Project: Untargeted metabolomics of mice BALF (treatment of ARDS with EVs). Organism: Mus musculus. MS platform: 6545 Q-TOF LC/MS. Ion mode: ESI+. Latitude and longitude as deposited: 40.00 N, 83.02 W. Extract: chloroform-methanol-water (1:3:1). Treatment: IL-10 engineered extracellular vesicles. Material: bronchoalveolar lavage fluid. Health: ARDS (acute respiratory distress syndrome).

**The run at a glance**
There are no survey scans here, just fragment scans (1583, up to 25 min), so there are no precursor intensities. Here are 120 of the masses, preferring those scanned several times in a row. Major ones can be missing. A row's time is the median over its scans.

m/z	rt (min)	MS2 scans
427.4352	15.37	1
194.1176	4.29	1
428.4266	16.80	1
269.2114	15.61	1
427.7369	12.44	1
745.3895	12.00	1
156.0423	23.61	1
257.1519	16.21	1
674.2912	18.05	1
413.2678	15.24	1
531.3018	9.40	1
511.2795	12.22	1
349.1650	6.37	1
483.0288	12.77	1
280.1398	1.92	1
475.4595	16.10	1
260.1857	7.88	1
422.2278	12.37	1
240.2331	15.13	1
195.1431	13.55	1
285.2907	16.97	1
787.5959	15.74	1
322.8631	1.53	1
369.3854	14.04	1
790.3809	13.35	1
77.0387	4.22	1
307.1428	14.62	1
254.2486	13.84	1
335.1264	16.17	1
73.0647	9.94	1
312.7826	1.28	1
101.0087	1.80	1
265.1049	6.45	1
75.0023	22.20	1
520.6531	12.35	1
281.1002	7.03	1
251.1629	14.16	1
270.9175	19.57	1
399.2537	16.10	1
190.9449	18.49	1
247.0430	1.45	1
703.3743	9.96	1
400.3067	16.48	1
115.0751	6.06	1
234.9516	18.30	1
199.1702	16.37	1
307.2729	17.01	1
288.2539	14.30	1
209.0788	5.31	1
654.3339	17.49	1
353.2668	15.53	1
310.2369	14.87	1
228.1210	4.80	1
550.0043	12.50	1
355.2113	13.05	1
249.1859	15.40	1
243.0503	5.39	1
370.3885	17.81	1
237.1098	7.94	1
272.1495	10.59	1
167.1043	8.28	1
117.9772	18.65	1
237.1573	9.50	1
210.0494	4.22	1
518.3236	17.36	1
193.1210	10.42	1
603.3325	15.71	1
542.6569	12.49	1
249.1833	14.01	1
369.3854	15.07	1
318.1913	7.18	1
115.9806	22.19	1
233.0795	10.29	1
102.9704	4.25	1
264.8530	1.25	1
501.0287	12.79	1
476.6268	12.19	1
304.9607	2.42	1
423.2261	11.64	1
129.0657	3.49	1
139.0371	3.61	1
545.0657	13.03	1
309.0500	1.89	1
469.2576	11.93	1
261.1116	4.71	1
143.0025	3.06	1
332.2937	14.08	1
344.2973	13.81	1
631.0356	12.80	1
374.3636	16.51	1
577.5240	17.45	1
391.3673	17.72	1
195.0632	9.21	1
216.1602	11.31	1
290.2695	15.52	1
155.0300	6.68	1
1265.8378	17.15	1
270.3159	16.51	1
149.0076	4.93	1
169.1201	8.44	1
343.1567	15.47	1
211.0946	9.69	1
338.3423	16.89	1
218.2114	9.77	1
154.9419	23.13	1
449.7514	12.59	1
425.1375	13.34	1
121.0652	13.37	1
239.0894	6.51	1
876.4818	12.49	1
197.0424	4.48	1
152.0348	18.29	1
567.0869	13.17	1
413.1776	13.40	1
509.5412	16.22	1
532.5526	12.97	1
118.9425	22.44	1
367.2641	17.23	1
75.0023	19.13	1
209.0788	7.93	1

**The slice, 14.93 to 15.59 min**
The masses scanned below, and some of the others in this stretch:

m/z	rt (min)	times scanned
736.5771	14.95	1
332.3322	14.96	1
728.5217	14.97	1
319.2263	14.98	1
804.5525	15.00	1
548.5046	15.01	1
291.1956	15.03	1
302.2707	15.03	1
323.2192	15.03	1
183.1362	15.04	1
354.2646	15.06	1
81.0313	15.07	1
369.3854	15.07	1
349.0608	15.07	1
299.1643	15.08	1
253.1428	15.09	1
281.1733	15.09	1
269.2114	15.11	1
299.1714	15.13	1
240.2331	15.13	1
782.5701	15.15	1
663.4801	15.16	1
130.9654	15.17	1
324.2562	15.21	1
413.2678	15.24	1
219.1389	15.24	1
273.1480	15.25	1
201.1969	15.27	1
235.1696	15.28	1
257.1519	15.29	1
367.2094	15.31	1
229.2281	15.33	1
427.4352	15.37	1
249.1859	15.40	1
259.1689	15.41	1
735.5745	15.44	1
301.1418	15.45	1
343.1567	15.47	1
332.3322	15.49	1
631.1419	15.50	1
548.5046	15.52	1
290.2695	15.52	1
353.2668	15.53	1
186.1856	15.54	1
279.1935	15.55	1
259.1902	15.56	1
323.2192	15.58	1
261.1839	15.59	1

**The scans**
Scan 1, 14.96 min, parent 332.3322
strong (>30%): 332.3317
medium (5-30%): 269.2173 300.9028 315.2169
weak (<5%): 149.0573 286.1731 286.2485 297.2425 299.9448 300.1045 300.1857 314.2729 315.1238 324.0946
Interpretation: Tentative composition C23H42N+. This scan alone may not settle the call.

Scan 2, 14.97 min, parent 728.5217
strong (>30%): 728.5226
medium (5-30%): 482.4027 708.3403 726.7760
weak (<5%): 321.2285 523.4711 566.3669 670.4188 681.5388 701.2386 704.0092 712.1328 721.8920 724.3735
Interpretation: Tentative composition C38H76NNaO8P+. This scan alone may not settle the call.

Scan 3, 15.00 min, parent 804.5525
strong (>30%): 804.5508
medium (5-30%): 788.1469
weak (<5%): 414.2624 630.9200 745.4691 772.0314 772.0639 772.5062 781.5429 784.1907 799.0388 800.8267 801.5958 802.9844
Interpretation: Tentative composition C44H80NNaO8P+. This ion alone may not settle the call.

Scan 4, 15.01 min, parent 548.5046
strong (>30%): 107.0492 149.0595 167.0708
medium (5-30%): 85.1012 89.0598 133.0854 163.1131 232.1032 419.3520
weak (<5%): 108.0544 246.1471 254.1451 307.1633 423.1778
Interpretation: [M+NH4]+ of C35H62O3; probably Irganox 1076, CCCCCCCCCCCCCCCCCCOC(=O)CCc1cc(C(C)(C)C)c(O)c(C(C)(C)C)c1 or a near isomer. Estimated probability 0.88.
Structure candidates for C35H62O3 [M+NH4]+, most likely first: Irganox 1076, CCCCCCCCCCCCCCCCCCOC(=O)CCc1cc(C(C)(C)C)c(O)c(C(C)(C)C)c1 (35%) | octadecyl 3-(2,3-ditert-butyl-4-hydroxyphenyl)propanoate, CCCCCCCCCCCCCCCCCCOC(=O)CCc1ccc(O)c(C(C)(C)C)c1C(C)(C)C (5%) | not listed (60%)
Annotated peaks: 85.1012 = C6H13+ | 107.0492 = C7H7O+ | 149.0595 = C9H9O2+ | 163.1131 = C11H15O+ | 167.0708 = C9H11O3+ | 419.3520 = C27H47O3+

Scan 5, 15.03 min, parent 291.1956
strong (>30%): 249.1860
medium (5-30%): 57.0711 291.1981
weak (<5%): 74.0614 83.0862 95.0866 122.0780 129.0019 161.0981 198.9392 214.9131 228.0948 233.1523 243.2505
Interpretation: Composition C18H27O3+; not identified further. Estimated probability 0.98.
Annotated peaks: 57.0711 = C4H9+ | 249.1860 = C16H25O2+ (C2H2O lost) | 291.1981 = C18H27O3+ precursor

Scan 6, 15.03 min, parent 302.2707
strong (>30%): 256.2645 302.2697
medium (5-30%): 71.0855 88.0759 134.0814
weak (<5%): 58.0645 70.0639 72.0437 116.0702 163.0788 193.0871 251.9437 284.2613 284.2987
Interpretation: C17H36NO3+; most likely C17H35NO3 as [M+H]+. No structure assigned. Estimated probability 0.95.
Annotated peaks: 58.0645 = C3H8N+ | 71.0855 = C5H11+ | 88.0759 = C4H10NO+ | 116.0702 = C5H10NO2+ | 134.0814 = C5H12NO3+ | 256.2645 = C16H34NO+ (CH2O2 lost) | 302.2697 = C17H36NO3+ precursor

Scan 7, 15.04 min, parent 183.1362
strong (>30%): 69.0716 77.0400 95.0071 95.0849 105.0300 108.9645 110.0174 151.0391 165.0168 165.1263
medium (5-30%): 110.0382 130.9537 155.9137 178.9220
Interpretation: Losses from the precursor: H2O to 165.1263.

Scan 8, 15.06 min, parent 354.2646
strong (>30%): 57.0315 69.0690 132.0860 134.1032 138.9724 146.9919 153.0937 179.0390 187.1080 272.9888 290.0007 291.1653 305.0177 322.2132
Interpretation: Tentative composition C20H36NO4+. Some main peaks are unassigned, so the spectrum may be mixed.

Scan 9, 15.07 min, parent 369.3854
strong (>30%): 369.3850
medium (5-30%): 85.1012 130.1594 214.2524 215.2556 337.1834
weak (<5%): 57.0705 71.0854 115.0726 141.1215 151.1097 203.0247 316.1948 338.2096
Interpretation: C23H49N2O+; most likely C23H48N2O as [M+H]+. No structure assigned. Estimated probability 0.71.
Annotated peaks: 57.0705 = C4H9+ | 71.0854 = C5H11+ | 85.1012 = C6H13+ | 130.1594 = C8H20N+ | 214.2524 = C14H32N+ | 369.3850 = C23H49N2O+ precursor

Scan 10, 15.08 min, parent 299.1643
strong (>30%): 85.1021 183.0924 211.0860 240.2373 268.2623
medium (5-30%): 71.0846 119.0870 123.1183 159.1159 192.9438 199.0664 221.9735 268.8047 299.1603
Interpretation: Tentative composition C17H24NaO3+. This ion alone may not settle the call. Some main peaks are unassigned, so the spectrum may be mixed.

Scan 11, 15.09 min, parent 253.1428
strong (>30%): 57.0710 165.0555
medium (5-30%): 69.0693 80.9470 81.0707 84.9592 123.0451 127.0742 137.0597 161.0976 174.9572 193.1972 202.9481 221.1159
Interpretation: C14H21O4+; most likely C14H20O4 as [M+H]+. No structure assigned. This scan alone may not settle the call. Estimated probability 0.84.
Annotated peaks: 57.0710 = C4H9+ | 69.0693 = C5H9+ | 81.0707 = C6H9+ | 123.0451 = C7H7O2+ | 137.0597 = C8H9O2+ | 161.0976 = C11H13O+ (C3H8O3 lost) | 165.0555 = C9H9O3+ (C5H12O lost) | 221.1159 = C13H17O3+ (CH4O lost)

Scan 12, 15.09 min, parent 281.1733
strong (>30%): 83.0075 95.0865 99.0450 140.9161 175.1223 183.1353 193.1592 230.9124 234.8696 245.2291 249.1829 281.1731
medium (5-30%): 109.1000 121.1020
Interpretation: Not annotated.

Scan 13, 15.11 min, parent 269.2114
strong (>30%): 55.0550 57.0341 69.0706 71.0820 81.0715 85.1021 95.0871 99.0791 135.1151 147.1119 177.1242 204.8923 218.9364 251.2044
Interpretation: Composition C16H29O3+; not identified further. Some main peaks are unassigned, so the spectrum may be mixed.

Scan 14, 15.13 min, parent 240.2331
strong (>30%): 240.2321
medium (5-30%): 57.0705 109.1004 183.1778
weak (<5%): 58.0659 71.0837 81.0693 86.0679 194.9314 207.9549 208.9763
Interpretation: Tentative composition C15H30NO+. This scan alone may not settle the call. Estimated probability 0.81.
Annotated peaks: 57.0705 = C4H9+ | 58.0659 = C3H8N+ | 81.0693 = C6H9+ | 109.1004 = C8H13+ | 240.2321 = C15H30NO+ precursor

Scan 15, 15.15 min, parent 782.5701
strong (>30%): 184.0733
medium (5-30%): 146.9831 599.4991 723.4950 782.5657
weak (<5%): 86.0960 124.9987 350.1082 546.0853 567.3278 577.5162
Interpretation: Composition C42H82NNaO8P+; not identified further. Estimated probability 0.97.
Annotated peaks: 86.0960 = C5H12N+ | 723.4950 = C39H73NaO8P+ (C3H9N lost) | 782.5657 = C42H82NNaO8P+ precursor

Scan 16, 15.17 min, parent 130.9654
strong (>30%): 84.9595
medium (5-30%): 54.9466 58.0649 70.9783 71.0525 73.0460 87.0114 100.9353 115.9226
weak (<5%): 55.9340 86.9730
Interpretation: Reads as inorganic or metal-containing ion. Estimated probability 0.80.

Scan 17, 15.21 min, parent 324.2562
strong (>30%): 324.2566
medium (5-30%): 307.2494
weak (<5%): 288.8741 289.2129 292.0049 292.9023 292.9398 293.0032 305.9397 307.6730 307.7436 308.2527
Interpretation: Tentative composition C19H34NO3+. This scan alone may not settle the call. Estimated probability 0.83.

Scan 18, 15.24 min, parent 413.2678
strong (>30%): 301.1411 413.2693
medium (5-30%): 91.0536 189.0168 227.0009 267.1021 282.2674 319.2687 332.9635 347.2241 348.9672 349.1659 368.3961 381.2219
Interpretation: [M+Na]+ of C24H38O4; a weak lead is Diisooctyl phthalate, CC(C)CCCCCOC(=O)c1ccccc1C(=O)OCCCCCC(C)C or something close to it. Estimated probability 0.60. Class: Benzene and substituted derivatives.
Annotated peaks: 91.0536 = C7H7+ | 189.0168 = C8H6NaO4+ | 301.1411 = C16H22NaO4+ | 347.2241 = C21H31O4+ (C3H7Na lost) | 413.2693 = C24H38NaO4+ precursor

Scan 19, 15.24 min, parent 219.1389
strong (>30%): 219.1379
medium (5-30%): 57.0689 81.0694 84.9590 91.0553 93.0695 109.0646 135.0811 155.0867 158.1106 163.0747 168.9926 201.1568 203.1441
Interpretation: Composition C14H19O2+; not identified further. Estimated probability 0.99.
Annotated peaks: 57.0689 = C4H9+ | 81.0694 = C6H9+ | 91.0553 = C7H7+ | 93.0695 = C7H9+ | 109.0646 = C7H9O+ | 135.0811 = C9H11O+ (C5H8O lost) | 155.0867 = C12H11+ | 163.0747 = C10H11O2+ (C4H8 lost) | 219.1379 = C14H19O2+ precursor

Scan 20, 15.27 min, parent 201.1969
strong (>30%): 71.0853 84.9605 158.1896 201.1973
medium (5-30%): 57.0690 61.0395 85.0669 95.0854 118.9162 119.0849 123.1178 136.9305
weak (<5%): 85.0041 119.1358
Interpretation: Tentative composition C11H25N2O+. Estimated probability 0.51.
Structure candidates for C11H24N2O [M+H]+, most likely first: decylurea, CCCCCCCCCCNC(N)=O (44%) | not listed (56%)
Annotated peaks: 57.0690 = C4H9+ | 71.0853 = C5H11+ | 95.0854 = C7H11+ | 123.1178 = C9H15+ | 158.1896 = C10H24N+ (HNCO lost) | 201.1973 = C11H25N2O+ precursor

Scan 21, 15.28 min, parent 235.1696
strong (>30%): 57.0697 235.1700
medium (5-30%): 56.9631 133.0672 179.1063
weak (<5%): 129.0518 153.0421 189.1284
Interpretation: [M+H]+ of C15H22O2, probably 3,5-Ditert-butyl-4-hydroxybenzaldehyde, CC(C)(C)c1cc(C=O)cc(C(C)(C)C)c1O. Estimated probability 0.85.
Structure candidates for C15H22O2 [M+H]+, most likely first: 3,5-Ditert-butyl-4-hydroxybenzaldehyde, CC(C)(C)c1cc(C=O)cc(C(C)(C)C)c1O (85%) | 3,5-Di-tert-butylsalicylaldehyde, CC(C)(C)c1cc(C=O)c(O)c(C(C)(C)C)c1 (6%) | not listed (9%)
Annotated peaks: 57.0697 = C4H9+ from *C(C)(C)C | 179.1063 = C11H15O2+ from *c1cc(C=O)cc(C(C)(C)C)c1O | 189.1284 = C13H17O+ (C2H6O lost) | 235.1700 = C15H23O2+ precursor

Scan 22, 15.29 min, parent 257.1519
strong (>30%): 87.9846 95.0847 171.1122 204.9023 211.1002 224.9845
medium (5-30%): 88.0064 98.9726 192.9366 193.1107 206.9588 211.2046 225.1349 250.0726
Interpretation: Appears at about the same time as scan 21, and together they fit one molecule, C15H22O2, as [M+H]+ there and [M+Na]+ here. That would make the ion C15H22NaO2+.

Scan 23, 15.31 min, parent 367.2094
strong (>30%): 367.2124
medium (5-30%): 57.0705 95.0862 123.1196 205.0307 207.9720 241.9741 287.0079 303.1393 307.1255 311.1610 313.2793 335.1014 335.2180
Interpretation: Tentative composition C18H32NaO6+.

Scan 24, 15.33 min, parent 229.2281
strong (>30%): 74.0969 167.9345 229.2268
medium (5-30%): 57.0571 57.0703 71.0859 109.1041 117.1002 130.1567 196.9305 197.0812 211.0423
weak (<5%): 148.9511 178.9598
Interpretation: Composition C13H29N2O+; not identified further. This scan alone may not settle the call.

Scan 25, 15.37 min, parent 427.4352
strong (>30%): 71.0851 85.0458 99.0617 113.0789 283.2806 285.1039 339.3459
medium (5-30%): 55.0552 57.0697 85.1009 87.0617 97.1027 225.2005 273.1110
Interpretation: Not annotated.

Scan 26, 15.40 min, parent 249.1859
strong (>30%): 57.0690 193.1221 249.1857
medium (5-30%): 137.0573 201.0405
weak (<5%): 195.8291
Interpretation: [M+H]+ of C16H24O2, probably 3',5'-Bis(tert-butyl)-4'-hydroxyacetophenone, CC(=O)c1cc(C(C)(C)C)c(O)c(C(C)(C)C)c1. Estimated probability 0.76.
Structure candidates for C16H24O2 [M+H]+, most likely first: 3',5'-Bis(tert-butyl)-4'-hydroxyacetophenone, CC(=O)c1cc(C(C)(C)C)c(O)c(C(C)(C)C)c1 (76%) | 1-(3,5-ditert-butyl-2-hydroxyphenyl)ethanone, CC(=O)c1cc(C(C)(C)C)cc(C(C)(C)C)c1O (3%) | 7-tert-butyl-2,2,8-trimethyl-3,4-dihydrochromen-6-ol, Cc1c2c(cc(O)c1C(C)(C)C)CCC(C)(C)O2 (3%) | not listed (18%)
Annotated peaks: 57.0690 = C4H9+ from *C(C)(C)C | 193.1221 = C12H17O2+ from *c1cc(C(C)=O)cc(C(C)(C)C)c1O | 249.1857 = C16H25O2+ precursor

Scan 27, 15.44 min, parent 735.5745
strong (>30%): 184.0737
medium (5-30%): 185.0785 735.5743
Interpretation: Tentative formulas, best first: C42H80NaO8+, score 0.09.

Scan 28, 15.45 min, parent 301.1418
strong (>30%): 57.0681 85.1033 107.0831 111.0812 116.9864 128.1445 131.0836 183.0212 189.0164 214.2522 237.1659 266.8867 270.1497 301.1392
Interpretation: [M+Na]+ of C16H22O4; a weak lead is MEHP, CCCCC(CC)COC(=O)c1ccccc1C(=O)O or something close to it. Some main peaks are unassigned, so the spectrum may be mixed.

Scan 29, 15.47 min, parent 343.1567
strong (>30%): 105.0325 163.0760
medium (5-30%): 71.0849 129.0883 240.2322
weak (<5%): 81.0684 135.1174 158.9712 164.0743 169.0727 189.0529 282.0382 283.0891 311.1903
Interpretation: [M+H]+ of C20H22O5; a weak lead is Di(propylene glycol) dibenzoate, CC(COCC(C)OC(=O)c1ccccc1)OC(=O)c1ccccc1 or something close to it. This scan alone may not settle the call. Estimated probability 0.64.
Structure candidates for C20H22O5 [M+H]+, most likely first: Di(propylene glycol) dibenzoate, CC(COCC(C)OC(=O)c1ccccc1)OC(=O)c1ccccc1 (42%) | 2-(2-benzoyloxypropoxy)propyl benzoate, CC(COC(=O)c1ccccc1)OCC(C)OC(=O)c1ccccc1 (7%) | 3-(3-benzoyloxypropoxy)propyl benzoate, O=C(OCCCOCCCOC(=O)c1ccccc1)c1ccccc1 (7%) | not listed (44%)
Annotated peaks: 71.0849 = C5H11+ | 105.0325 = C7H5O+ | 135.1174 = C10H15+ | 163.0760 = C10H11O2+

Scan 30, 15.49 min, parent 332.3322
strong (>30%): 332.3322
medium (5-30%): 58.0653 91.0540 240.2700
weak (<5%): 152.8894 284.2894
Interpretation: Benzyl-dimethyl-tetradecylammonium, CCCCCCCCCCCCCC[N+](C)(C)Cc1ccccc1 or a close isomer (C23H42N, [M]+). Estimated probability 0.96.
Annotated peaks: 58.0653 = C3H8N+ | 91.0540 = C7H7+ | 240.2700 = C16H34N+ (C7H8 lost) | 332.3322 = C23H42N+ precursor

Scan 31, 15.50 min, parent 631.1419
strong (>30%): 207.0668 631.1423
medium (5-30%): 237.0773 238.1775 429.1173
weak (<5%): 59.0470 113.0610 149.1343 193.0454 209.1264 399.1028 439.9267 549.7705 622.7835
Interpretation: C31H28NaO13+; most likely C31H28O13 as [M+Na]+. No structure assigned. This ion alone may not settle the call. Estimated probability 0.78.
Annotated peaks: 113.0610 = C6H9O2+ | 207.0668 = C11H11O4+ | 237.0773 = C12H13O5+ | 631.1423 = C31H28NaO13+ precursor

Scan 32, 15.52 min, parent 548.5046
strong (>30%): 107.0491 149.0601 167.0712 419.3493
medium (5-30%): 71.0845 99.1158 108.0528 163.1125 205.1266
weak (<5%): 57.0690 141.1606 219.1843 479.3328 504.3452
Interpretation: Irganox 1076, CCCCCCCCCCCCCCCCCCOC(=O)CCc1cc(C(C)(C)C)c(O)c(C(C)(C)C)c1 or a close isomer (C35H62O3, [M+NH4]+). Estimated probability 0.90.
Structure candidates for C35H62O3 [M+NH4]+, most likely first: Irganox 1076, CCCCCCCCCCCCCCCCCCOC(=O)CCc1cc(C(C)(C)C)c(O)c(C(C)(C)C)c1 (40%) | not listed (60%)
Annotated peaks: 57.0690 = C4H9+ | 71.0845 = C5H11+ | 99.1158 = C7H15+ | 107.0491 = C7H7O+ | 149.0601 = C9H9O2+ | 163.1125 = C11H15O+ | 167.0712 = C9H11O3+ | 419.3493 = C27H47O3+

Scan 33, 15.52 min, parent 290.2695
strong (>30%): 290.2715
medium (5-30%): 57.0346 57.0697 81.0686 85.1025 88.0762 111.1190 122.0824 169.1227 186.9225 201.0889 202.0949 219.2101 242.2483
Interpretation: Tentative composition C16H36NO3+. Estimated probability 0.68.
Structure candidates for C16H32O3 [M+NH4]+, most likely first: hydroxyhexadecanoate, CCCCCCCCCCCCCCC(O)C(=O)O (10%) | Hexadecanoic acid, 8-hydroxy-, (S)-, CCCCCCCCC(O)CCCCCCC(=O)O (4%) | not listed (86%)
Annotated peaks: 57.0346 = C3H5O+ | 57.0697 = C4H9+ | 85.1025 = C6H13+ | 88.0762 = C4H10NO+ | 122.0824 = C4H12NO3+ | 219.2101 = C16H27+ | 242.2483 = C15H32NO+ (CH4O2 lost) | 290.2715 = C16H36NO3+ precursor

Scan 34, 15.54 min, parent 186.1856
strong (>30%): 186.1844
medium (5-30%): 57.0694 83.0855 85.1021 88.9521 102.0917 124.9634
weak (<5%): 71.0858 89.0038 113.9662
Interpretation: C11H24NO+; most likely C11H23NO as [M+H]+. No structure assigned. Estimated probability 0.94.
Structure candidates for C11H23NO [M+H]+, most likely first: N-hexylpentanamide, CCCCCCNC(=O)CCCC (12%) | not listed (88%)
Annotated peaks: 57.0694 = C4H9+ | 71.0858 = C5H11+ | 83.0855 = C6H11+ | 85.1021 = C6H13+ | 102.0917 = C5H12NO+ (C6H12 lost) | 186.1844 = C11H24NO+ precursor

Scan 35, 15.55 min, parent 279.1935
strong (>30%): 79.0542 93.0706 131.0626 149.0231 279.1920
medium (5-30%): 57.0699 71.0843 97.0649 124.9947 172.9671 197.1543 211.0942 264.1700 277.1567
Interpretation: No confident match or formula.

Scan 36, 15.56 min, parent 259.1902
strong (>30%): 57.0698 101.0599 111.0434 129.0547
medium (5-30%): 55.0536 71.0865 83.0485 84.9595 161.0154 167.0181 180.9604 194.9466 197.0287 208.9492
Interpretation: [M+H]+ of C14H26O4; probably Mono(2-ethylhexyl) adipate, CCCCC(CC)COC(=O)CCCCC(=O)O or a near isomer. Estimated probability 0.78.
Structure candidates for C14H26O4 [M+H]+, most likely first: Mono(2-ethylhexyl) adipate, CCCCC(CC)COC(=O)CCCCC(=O)O (38%) | Diisobutyl adipate, CC(C)COC(=O)CCCCC(=O)OCC(C)C (4%) | not listed (58%)
Annotated peaks: 55.0536 = C4H7+ | 57.0698 = C4H9+ | 71.0865 = C5H11+ | 83.0485 = C5H7O+ | 101.0599 = C5H9O2+ | 111.0434 = C6H7O2+ | 129.0547 = C6H9O3+

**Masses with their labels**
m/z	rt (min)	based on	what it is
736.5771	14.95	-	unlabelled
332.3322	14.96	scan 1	tentatively C23H42N+
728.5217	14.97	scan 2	tentatively C38H76NNaO8P+
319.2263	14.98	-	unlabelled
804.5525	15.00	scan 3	tentatively C44H80NNaO8P+
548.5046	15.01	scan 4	likely Irganox 1076 or an isomer, C35H62O3 [M+NH4]+, usually a lab contaminant
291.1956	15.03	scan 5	C18H27O3+
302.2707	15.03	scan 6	probably C17H35NO3 [M+H]+
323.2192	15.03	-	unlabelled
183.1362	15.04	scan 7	unlabelled
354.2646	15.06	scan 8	tentatively C20H36NO4+ (the spectrum may be mixed)
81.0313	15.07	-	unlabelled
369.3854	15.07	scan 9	probably C23H48N2O [M+H]+
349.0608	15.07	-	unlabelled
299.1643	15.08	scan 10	tentatively C17H24NaO3+ (the spectrum may be mixed)
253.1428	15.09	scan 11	probably C14H20O4 [M+H]+
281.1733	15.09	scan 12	unlabelled
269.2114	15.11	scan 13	probably C16H29O3+ (the spectrum may be mixed)
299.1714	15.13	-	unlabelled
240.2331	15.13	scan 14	tentatively C15H30NO+
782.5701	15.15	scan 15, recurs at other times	C42H82NNaO8P+ (perhaps background, or a peak's tail)
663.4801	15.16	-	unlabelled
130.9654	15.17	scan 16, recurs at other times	probably an inorganic or metal-containing ion (perhaps background, or a peak's tail)
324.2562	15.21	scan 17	tentatively C19H34NO3+
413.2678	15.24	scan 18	tentatively Diisooctyl phthalate or an isomer, C24H38O4 [M+Na]+, usually a lab contaminant
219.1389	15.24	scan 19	C14H19O2+
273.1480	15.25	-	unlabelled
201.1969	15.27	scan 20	tentatively C11H25N2O+
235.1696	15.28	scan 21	likely 3,5-Ditert-butyl-4-hydroxybenzaldehyde, C15H22O2 [M+H]+, usually a lab contaminant
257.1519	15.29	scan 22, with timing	probably [M+Na]+ of the molecule that gives 235.1696 (likely 3,5-Ditert-butyl-4-hydroxybenzaldehyde), usually a lab contaminant
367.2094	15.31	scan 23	tentatively C18H32NaO6+
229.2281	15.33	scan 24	probably C13H29N2O+
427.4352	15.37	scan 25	unlabelled
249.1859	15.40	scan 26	likely 3',5'-Bis(tert-butyl)-4'-hydroxyacetophenone, C16H24O2 [M+H]+, usually a lab contaminant
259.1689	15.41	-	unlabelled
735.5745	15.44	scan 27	unlabelled
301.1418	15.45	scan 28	tentatively MEHP or an isomer, C16H22O4 [M+Na]+ (the spectrum may be mixed), usually a lab contaminant
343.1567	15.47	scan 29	tentatively Di(propylene glycol) dibenzoate or an isomer, C20H22O5 [M+H]+, usually a lab contaminant
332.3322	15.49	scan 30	Benzyl-dimethyl-tetradecylammonium or an isomer, C23H42N [M]+, usually a lab contaminant
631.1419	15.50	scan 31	probably C31H28O13 [M+Na]+
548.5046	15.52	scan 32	Irganox 1076 or an isomer, C35H62O3 [M+NH4]+, usually a lab contaminant
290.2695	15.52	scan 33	tentatively C16H36NO3+
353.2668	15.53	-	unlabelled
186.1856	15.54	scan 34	probably C11H23NO [M+H]+
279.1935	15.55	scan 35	unlabelled
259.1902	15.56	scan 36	likely Mono(2-ethylhexyl) adipate or an isomer, C14H26O4 [M+H]+, usually a lab contaminant
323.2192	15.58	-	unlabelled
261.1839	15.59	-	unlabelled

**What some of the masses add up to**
- At 15.28 min, 2 masses probably come from one molecule, likely 3,5-Ditert-butyl-4-hydroxybenzaldehyde (C15H22O2), usually a lab contaminant: 235.1696 [M+H]+ and 257.1519 [M+Na]+.